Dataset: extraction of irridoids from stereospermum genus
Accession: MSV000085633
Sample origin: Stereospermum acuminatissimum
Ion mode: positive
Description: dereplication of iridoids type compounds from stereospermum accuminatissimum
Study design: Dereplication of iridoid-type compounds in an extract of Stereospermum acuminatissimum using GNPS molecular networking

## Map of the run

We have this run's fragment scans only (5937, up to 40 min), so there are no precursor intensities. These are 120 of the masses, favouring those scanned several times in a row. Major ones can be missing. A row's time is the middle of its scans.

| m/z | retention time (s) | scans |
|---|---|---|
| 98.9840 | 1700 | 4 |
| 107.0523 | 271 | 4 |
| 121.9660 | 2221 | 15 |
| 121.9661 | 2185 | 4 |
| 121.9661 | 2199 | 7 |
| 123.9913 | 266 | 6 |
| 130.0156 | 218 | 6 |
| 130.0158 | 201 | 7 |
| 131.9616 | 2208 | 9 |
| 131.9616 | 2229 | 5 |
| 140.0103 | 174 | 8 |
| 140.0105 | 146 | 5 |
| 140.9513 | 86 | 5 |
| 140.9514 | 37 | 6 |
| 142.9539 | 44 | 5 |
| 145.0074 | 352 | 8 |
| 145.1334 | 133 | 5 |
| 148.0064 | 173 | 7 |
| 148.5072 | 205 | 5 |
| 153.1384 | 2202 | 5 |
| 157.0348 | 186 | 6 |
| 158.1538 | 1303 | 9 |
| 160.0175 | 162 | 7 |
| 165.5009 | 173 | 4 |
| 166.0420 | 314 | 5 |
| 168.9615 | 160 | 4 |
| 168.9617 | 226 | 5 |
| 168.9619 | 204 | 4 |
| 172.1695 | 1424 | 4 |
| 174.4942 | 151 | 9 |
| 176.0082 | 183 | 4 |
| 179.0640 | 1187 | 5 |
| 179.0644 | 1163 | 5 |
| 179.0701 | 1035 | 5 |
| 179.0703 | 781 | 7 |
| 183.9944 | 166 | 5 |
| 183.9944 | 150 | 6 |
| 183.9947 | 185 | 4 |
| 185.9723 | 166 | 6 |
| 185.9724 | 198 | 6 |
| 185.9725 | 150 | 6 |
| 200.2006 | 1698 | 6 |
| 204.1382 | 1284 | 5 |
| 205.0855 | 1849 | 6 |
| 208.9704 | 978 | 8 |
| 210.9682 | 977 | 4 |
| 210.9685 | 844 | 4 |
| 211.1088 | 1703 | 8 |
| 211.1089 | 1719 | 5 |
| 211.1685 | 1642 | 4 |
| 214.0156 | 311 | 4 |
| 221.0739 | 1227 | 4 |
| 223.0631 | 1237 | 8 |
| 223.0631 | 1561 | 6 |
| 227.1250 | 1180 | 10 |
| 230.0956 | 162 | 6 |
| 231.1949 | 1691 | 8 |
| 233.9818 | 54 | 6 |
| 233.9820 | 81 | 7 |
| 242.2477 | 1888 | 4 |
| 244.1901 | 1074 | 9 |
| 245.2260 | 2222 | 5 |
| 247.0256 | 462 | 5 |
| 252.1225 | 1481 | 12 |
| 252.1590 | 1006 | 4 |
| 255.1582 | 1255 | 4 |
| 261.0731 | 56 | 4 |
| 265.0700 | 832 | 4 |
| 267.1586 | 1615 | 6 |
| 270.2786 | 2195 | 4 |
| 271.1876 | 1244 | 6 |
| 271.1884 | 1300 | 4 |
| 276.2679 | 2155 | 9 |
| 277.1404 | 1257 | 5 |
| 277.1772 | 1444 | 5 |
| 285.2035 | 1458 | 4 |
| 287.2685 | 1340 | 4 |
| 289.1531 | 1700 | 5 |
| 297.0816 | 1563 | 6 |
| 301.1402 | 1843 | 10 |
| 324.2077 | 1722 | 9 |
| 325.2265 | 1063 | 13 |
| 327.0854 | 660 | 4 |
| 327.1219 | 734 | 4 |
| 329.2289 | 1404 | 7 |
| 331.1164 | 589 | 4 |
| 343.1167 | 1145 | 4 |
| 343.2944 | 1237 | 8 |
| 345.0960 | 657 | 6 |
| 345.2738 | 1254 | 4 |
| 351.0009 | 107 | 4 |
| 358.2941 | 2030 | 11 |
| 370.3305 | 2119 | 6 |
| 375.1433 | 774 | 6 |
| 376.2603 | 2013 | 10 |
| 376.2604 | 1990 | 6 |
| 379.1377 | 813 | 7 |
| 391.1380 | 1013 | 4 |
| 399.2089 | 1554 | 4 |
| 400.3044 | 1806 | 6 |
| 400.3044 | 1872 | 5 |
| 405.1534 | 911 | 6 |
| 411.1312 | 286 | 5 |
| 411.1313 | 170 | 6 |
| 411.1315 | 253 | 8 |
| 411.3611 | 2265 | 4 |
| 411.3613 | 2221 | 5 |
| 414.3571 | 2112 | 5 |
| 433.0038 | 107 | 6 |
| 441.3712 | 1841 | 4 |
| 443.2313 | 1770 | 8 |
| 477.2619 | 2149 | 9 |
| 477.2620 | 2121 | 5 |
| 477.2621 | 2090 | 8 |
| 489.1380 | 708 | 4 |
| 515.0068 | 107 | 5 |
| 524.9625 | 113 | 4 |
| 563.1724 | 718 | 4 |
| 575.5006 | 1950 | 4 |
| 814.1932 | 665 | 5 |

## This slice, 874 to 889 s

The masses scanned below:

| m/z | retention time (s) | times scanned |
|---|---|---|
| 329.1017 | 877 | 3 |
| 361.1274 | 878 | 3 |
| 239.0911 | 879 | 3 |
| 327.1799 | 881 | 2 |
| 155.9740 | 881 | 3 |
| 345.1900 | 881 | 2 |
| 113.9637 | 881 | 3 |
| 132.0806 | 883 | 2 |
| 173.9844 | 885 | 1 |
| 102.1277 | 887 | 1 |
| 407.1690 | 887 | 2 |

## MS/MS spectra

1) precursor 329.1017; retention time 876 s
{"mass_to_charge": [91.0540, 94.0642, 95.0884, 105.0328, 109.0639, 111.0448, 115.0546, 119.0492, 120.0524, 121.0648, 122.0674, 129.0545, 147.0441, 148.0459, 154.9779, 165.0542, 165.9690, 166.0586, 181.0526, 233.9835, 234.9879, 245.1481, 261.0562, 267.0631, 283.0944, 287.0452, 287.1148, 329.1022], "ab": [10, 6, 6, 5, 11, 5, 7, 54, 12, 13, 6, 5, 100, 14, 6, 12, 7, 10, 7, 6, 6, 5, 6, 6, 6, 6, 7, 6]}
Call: Best ion formula, uncertain: C18H17O6+. Confidence 0.54.
Assigned peaks: 329.1022 C18H17O6+ precursor; 165.0542 C9H9O3+ loss of C9H8O3; 147.0441 C9H7O2+ loss of C9H10O4; 129.0545 C6H9O3+; 121.0648 C8H9O+; 119.0492 C8H7O+; 115.0546 C9H7+; 111.0448 C6H7O2+; 109.0639 C7H9O+; 105.0328 C7H5O+; 91.0540 C7H7+

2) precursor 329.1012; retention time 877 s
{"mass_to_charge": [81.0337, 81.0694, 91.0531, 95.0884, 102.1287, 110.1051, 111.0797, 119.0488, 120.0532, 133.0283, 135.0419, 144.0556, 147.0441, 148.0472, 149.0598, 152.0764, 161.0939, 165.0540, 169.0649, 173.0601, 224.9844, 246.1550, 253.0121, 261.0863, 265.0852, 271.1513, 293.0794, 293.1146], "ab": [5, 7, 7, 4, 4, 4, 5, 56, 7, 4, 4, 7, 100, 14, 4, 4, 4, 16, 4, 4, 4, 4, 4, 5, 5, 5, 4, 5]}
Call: Best ion formula, uncertain: C18H17O6+. Confidence 0.77.
Assigned peaks: 265.0852 C17H13O3+ loss of CH2O2 + H2O; 173.0601 C11H9O2+ loss of C7H8O4; 169.0649 C12H9O+ loss of C6H8O5; 165.0540 C9H9O3+ loss of C9H8O3; 147.0441 C9H7O2+ loss of C9H10O4; 119.0488 C8H7O+; 111.0797 C7H11O+; 81.0694 C6H9+; 81.0337 C5H5O+

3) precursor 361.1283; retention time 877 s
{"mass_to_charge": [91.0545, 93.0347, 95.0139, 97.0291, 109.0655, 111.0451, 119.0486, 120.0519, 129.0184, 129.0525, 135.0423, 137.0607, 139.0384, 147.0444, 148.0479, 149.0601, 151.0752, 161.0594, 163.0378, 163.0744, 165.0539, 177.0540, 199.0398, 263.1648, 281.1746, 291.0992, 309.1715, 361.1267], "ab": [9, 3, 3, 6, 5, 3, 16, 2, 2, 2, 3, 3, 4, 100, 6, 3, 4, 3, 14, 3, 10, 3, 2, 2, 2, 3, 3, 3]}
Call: Ion C19H21O7+, likely [M+H]+ of C19H20O7; structure open. Confidence 0.71. Class: Cinnamic acids and derivatives.
Assigned peaks: 361.1267 C19H21O7+ precursor; 165.0539 C9H9O3+ loss of C10H12O4; 147.0444 C9H7O2+; 139.0384 C7H7O3+; 119.0486 C8H7O+; 109.0655 C7H9O+; 97.0291 C5H5O2+; 91.0545 C7H7+

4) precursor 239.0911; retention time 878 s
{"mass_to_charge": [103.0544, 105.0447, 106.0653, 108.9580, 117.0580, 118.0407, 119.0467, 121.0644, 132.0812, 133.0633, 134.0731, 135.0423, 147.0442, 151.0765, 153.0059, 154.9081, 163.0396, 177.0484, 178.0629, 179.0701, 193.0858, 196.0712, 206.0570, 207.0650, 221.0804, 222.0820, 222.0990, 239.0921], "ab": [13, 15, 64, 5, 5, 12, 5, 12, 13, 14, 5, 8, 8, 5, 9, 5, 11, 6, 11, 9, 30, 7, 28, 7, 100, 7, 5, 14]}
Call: Ion formula C12H15O5+; adduct and structure open. Confidence 0.98.
Assigned peaks: 239.0921 C12H15O5+ precursor; 221.0804 C12H13O4+ loss of H2O; 207.0650 C11H11O4+ loss of CH4O; 206.0570 C11H10O4+•; 193.0858 C11H13O3+ loss of CH2O2; 179.0701 C10H11O3+ loss of C2H4O2; 178.0629 C10H10O3+•; 163.0396 C9H7O3+ loss of C3H8O2; 147.0442 C9H7O2+ loss of C3H8O3; 121.0644 C8H9O+ loss of C4H6O4; 118.0407 C8H6O+•; 103.0544 C8H7+ loss of C4H8O5

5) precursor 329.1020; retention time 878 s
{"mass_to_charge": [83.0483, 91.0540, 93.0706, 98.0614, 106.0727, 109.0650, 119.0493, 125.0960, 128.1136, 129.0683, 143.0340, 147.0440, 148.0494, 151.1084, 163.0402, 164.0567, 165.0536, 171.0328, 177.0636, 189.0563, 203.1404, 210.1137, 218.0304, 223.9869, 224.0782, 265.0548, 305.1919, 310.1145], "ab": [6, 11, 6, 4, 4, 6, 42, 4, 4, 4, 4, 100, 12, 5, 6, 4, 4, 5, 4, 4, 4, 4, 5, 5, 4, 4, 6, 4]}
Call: Best ion formula, uncertain: C18H17O6+. A better scan would help confirm this. Confidence 0.76.
Assigned peaks: 147.0440 C9H7O2+ loss of C9H10O4; 119.0493 C8H7O+; 109.0650 C7H9O+; 93.0706 C7H9+; 91.0540 C7H7+; 83.0483 C5H7O+

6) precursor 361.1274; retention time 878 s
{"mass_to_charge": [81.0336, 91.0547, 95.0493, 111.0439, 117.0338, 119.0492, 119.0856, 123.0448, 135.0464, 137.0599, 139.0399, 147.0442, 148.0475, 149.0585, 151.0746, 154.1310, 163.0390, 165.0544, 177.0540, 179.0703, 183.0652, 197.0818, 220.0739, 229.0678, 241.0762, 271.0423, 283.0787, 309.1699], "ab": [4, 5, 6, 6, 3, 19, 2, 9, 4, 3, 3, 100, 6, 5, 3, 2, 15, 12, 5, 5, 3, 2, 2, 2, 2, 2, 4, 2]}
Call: Ion C19H21O7+, likely [M+H]+ of C19H20O7; structure open. Confidence 0.71. Class: Cinnamic acids and derivatives.
Assigned peaks: 179.0703 C10H11O3+ loss of C9H10O4; 177.0540 C10H9O3+ loss of C9H12O4; 165.0544 C9H9O3+ loss of C10H12O4; 163.0390 C9H7O3+ loss of C10H14O4; 147.0442 C9H7O2+; 123.0448 C7H7O2+; 119.0492 C8H7O+; 111.0439 C6H7O2+; 95.0493 C6H7O+; 91.0547 C7H7+

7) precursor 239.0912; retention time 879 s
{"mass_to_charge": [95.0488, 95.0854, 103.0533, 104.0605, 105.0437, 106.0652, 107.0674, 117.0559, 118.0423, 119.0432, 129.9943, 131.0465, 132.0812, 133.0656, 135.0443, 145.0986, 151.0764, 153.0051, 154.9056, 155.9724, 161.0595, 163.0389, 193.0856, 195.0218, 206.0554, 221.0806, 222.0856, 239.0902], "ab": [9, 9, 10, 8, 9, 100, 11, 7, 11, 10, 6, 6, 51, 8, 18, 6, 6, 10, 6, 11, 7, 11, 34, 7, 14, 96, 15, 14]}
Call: Best ion formula, uncertain: C12H15O5+. Much of the strong signal is not assigned to this ion.

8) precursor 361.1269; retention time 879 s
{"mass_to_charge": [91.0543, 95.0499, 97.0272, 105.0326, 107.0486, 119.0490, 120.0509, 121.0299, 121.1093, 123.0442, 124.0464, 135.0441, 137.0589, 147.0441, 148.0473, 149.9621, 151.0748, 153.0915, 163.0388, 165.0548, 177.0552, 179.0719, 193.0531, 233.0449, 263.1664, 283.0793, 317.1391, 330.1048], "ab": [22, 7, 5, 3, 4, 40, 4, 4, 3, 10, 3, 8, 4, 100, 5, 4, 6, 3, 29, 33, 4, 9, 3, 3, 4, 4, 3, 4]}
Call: Ion C19H21O7+, likely [M+H]+ of C19H20O7; structure open. Confidence 0.71. Class: Cinnamic acids and derivatives.
Assigned peaks: 177.0552 C10H9O3+ loss of C9H12O4; 165.0548 C9H9O3+ loss of C10H12O4; 163.0388 C9H7O3+ loss of C10H14O4; 151.0748 C9H11O2+; 147.0441 C9H7O2+; 135.0441 C8H7O2+; 123.0442 C7H7O2+; 119.0490 C8H7O+; 107.0486 C7H7O+; 95.0499 C6H7O+; 91.0543 C7H7+

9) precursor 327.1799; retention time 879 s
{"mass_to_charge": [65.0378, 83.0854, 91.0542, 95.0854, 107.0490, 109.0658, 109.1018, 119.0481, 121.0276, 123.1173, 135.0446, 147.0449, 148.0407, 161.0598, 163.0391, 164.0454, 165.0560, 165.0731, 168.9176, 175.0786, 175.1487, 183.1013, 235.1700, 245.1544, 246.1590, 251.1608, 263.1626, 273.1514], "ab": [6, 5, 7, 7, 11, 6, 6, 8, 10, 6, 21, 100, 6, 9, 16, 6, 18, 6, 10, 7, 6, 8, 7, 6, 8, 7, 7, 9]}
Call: Low-mass fragments fit 123.1173 C9H15+, 109.1018 C8H13+, 107.0490 C7H7O+, 95.0854 C7H11+, 91.0542 C7H7+, 83.0854 C6H11+.

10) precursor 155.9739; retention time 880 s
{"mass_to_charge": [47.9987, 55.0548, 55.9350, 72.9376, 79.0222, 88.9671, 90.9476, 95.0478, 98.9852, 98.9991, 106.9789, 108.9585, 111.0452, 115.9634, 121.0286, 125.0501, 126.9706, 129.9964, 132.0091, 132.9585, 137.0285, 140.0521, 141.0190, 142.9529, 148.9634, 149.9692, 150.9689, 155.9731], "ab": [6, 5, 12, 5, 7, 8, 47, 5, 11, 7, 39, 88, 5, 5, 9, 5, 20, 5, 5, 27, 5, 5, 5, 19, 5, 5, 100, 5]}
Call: Reads as inorganic or metal-containing ion. Confidence 0.80.

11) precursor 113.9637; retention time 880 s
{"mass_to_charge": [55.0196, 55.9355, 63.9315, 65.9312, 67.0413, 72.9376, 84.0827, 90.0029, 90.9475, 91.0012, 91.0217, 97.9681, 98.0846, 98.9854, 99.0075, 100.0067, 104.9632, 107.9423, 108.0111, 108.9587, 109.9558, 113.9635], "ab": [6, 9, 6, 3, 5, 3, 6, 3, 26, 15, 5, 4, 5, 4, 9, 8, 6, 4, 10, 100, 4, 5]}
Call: Reads as inorganic or metal-containing ion. Confidence 0.80.

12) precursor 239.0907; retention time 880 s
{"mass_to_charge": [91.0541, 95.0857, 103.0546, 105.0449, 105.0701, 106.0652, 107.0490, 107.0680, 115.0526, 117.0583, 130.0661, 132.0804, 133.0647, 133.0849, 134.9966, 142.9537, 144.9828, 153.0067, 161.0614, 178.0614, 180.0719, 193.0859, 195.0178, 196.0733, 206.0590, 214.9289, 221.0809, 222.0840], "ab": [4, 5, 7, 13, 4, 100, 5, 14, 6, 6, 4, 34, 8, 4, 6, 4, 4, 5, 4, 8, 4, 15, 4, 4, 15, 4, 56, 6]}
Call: Best ion formula, uncertain: C12H15O5+. Much of the strong signal is not assigned to this ion.

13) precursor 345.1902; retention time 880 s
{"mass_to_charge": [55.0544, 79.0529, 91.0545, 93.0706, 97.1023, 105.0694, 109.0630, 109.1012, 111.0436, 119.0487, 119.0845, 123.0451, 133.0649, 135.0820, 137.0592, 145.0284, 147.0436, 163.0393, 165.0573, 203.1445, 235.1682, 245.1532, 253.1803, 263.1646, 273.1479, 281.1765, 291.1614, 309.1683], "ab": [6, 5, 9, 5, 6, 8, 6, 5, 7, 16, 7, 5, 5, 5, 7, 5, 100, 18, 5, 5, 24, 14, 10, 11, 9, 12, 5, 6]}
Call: Mass differences fit CH2O2 + H2O to 281.1765. Low-mass fragments fit 109.1012 C8H13+, 105.0694 C8H9+, 91.0545 C7H7+, 55.0544 C4H7+.

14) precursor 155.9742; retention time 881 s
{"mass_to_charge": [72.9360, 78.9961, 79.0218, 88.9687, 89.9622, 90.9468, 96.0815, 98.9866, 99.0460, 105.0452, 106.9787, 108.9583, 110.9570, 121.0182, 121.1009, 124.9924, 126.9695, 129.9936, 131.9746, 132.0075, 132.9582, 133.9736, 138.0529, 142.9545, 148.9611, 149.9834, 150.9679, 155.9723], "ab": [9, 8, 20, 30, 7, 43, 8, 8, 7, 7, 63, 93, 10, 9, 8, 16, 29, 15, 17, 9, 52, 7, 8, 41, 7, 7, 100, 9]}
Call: Reads as inorganic or metal-containing ion. Confidence 0.80.

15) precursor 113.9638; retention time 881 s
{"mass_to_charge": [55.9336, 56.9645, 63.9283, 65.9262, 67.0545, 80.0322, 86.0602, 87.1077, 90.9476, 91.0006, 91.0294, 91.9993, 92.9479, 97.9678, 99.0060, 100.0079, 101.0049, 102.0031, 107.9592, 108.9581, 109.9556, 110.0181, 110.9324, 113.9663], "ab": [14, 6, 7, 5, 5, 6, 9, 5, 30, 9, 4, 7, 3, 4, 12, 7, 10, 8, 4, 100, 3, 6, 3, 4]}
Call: Reads as inorganic or metal-containing ion. Confidence 0.80.

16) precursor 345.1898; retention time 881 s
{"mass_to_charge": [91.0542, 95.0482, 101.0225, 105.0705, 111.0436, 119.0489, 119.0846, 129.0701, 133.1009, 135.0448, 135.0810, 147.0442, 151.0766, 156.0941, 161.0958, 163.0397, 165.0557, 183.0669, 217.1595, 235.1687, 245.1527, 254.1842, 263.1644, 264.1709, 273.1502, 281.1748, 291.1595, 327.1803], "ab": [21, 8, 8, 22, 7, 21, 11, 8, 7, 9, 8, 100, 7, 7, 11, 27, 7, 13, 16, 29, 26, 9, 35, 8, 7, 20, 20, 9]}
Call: Best ion formula, uncertain: C17H29O7+. This spectrum alone may not be enough to confirm it. Confidence 0.60.
Assigned peaks: 327.1803 C17H27O6+ loss of H2O; 291.1595 C17H23O4+ loss of 3 H2O; 281.1748 C16H25O4+ loss of CH2O2 + H2O; 263.1644 C16H23O3+; 235.1687 C15H23O2+ loss of C2H6O5; 217.1595 C15H21O+; 163.0397 C9H7O3+; 161.0958 C11H13O+; 147.0442 C9H7O2+; 135.0810 C9H11O+; 135.0448 C8H7O2+; 133.1009 C10H13+; 129.0701 C10H9+; 119.0846 C9H11+; 119.0489 C8H7O+; 111.0436 C6H7O2+; 105.0705 C8H9+; 101.0225 C4H5O3+; 95.0482 C6H7O+; 91.0542 C7H7+
Ranked candidates for C17H28O7 [M+H]+: C=CCOCC(COCC1CO1)(COCC1CO1)COCC1CO1 0.07; C=CCOCCOCC1OC2OC(C)(C)OC2C2OC(C)(C)OC12 0.03; other 0.90

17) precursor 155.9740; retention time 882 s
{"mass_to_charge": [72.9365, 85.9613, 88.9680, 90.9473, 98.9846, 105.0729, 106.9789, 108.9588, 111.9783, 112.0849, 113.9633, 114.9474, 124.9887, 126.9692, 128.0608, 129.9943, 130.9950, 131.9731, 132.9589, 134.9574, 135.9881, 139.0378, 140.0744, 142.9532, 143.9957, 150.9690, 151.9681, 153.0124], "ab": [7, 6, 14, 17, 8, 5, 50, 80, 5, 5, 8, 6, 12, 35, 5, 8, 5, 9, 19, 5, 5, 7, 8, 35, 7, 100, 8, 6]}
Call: Reads as inorganic or metal-containing ion. Confidence 0.80.

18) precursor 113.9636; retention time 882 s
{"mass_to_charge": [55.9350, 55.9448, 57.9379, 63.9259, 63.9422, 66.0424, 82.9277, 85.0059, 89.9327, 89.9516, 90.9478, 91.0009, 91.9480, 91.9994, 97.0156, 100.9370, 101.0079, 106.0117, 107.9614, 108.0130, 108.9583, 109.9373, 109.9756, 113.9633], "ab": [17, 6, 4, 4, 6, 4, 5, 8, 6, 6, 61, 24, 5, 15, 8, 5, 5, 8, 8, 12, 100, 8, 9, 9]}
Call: Reads as inorganic or metal-containing ion. Confidence 0.80.

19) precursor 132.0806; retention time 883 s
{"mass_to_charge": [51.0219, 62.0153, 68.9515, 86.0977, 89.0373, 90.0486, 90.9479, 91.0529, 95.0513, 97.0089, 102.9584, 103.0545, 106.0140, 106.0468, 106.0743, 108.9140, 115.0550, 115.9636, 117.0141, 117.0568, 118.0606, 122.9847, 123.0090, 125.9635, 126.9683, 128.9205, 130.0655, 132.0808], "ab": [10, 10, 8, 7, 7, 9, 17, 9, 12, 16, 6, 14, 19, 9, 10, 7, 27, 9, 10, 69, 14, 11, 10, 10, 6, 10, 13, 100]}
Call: Ion formula C9H10N+; adduct and structure open.

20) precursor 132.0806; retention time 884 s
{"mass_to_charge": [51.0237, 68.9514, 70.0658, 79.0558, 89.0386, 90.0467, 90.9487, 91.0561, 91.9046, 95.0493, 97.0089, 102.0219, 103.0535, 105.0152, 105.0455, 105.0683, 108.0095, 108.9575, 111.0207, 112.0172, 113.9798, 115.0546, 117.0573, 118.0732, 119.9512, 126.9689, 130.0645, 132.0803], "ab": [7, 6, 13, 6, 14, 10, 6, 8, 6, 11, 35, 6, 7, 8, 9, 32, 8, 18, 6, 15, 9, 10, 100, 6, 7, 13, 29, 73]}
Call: Ion formula C9H10N+; adduct and structure open.

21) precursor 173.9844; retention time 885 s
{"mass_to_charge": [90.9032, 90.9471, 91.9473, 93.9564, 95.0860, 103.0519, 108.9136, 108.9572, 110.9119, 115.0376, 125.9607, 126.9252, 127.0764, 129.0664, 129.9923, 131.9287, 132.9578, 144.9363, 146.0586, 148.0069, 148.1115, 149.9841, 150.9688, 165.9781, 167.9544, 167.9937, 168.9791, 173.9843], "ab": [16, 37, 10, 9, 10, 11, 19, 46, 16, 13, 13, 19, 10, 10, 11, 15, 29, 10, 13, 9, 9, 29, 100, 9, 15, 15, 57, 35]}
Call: Reads as inorganic or metal-containing ion. Confidence 0.65.

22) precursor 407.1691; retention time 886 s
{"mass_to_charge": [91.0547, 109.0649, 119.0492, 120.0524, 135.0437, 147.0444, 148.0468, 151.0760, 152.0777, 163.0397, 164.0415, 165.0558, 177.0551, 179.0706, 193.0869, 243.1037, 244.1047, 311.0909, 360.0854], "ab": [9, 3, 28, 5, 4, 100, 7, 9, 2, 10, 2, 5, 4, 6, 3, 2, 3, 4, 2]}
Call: Low-mass fragments fit 91.0547 C7H7+.

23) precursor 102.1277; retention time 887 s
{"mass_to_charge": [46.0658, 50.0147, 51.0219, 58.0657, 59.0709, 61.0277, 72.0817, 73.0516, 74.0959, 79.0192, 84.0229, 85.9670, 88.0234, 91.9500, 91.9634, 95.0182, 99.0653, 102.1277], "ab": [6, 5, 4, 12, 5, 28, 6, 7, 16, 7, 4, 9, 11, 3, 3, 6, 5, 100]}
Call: Best ion formula, uncertain: C6H16N+. This spectrum alone may not be enough to confirm it.

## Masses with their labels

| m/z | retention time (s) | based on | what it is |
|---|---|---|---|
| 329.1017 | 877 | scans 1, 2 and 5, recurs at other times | tentatively C18H17O6+ (perhaps background, or a peak's tail) |
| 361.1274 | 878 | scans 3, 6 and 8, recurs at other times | probably C19H20O7 [M+H]+ (perhaps background, or a peak's tail) |
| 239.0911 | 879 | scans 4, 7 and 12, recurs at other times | C12H15O5+ (perhaps background, or a peak's tail) |
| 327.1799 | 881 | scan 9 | unknown |
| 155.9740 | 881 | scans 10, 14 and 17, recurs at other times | probably an inorganic or metal-containing ion (perhaps background, or a peak's tail) |
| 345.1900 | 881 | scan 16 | tentatively C17H29O7+ |
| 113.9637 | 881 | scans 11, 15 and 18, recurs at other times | probably an inorganic or metal-containing ion (perhaps background, or a peak's tail) |
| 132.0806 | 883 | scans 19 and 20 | probably C9H10N+ |
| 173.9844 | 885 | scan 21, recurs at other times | probably an inorganic or metal-containing ion (perhaps background, or a peak's tail) |
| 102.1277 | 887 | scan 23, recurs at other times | tentatively C6H16N+ (perhaps background, or a peak's tail) |
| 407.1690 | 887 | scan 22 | unknown |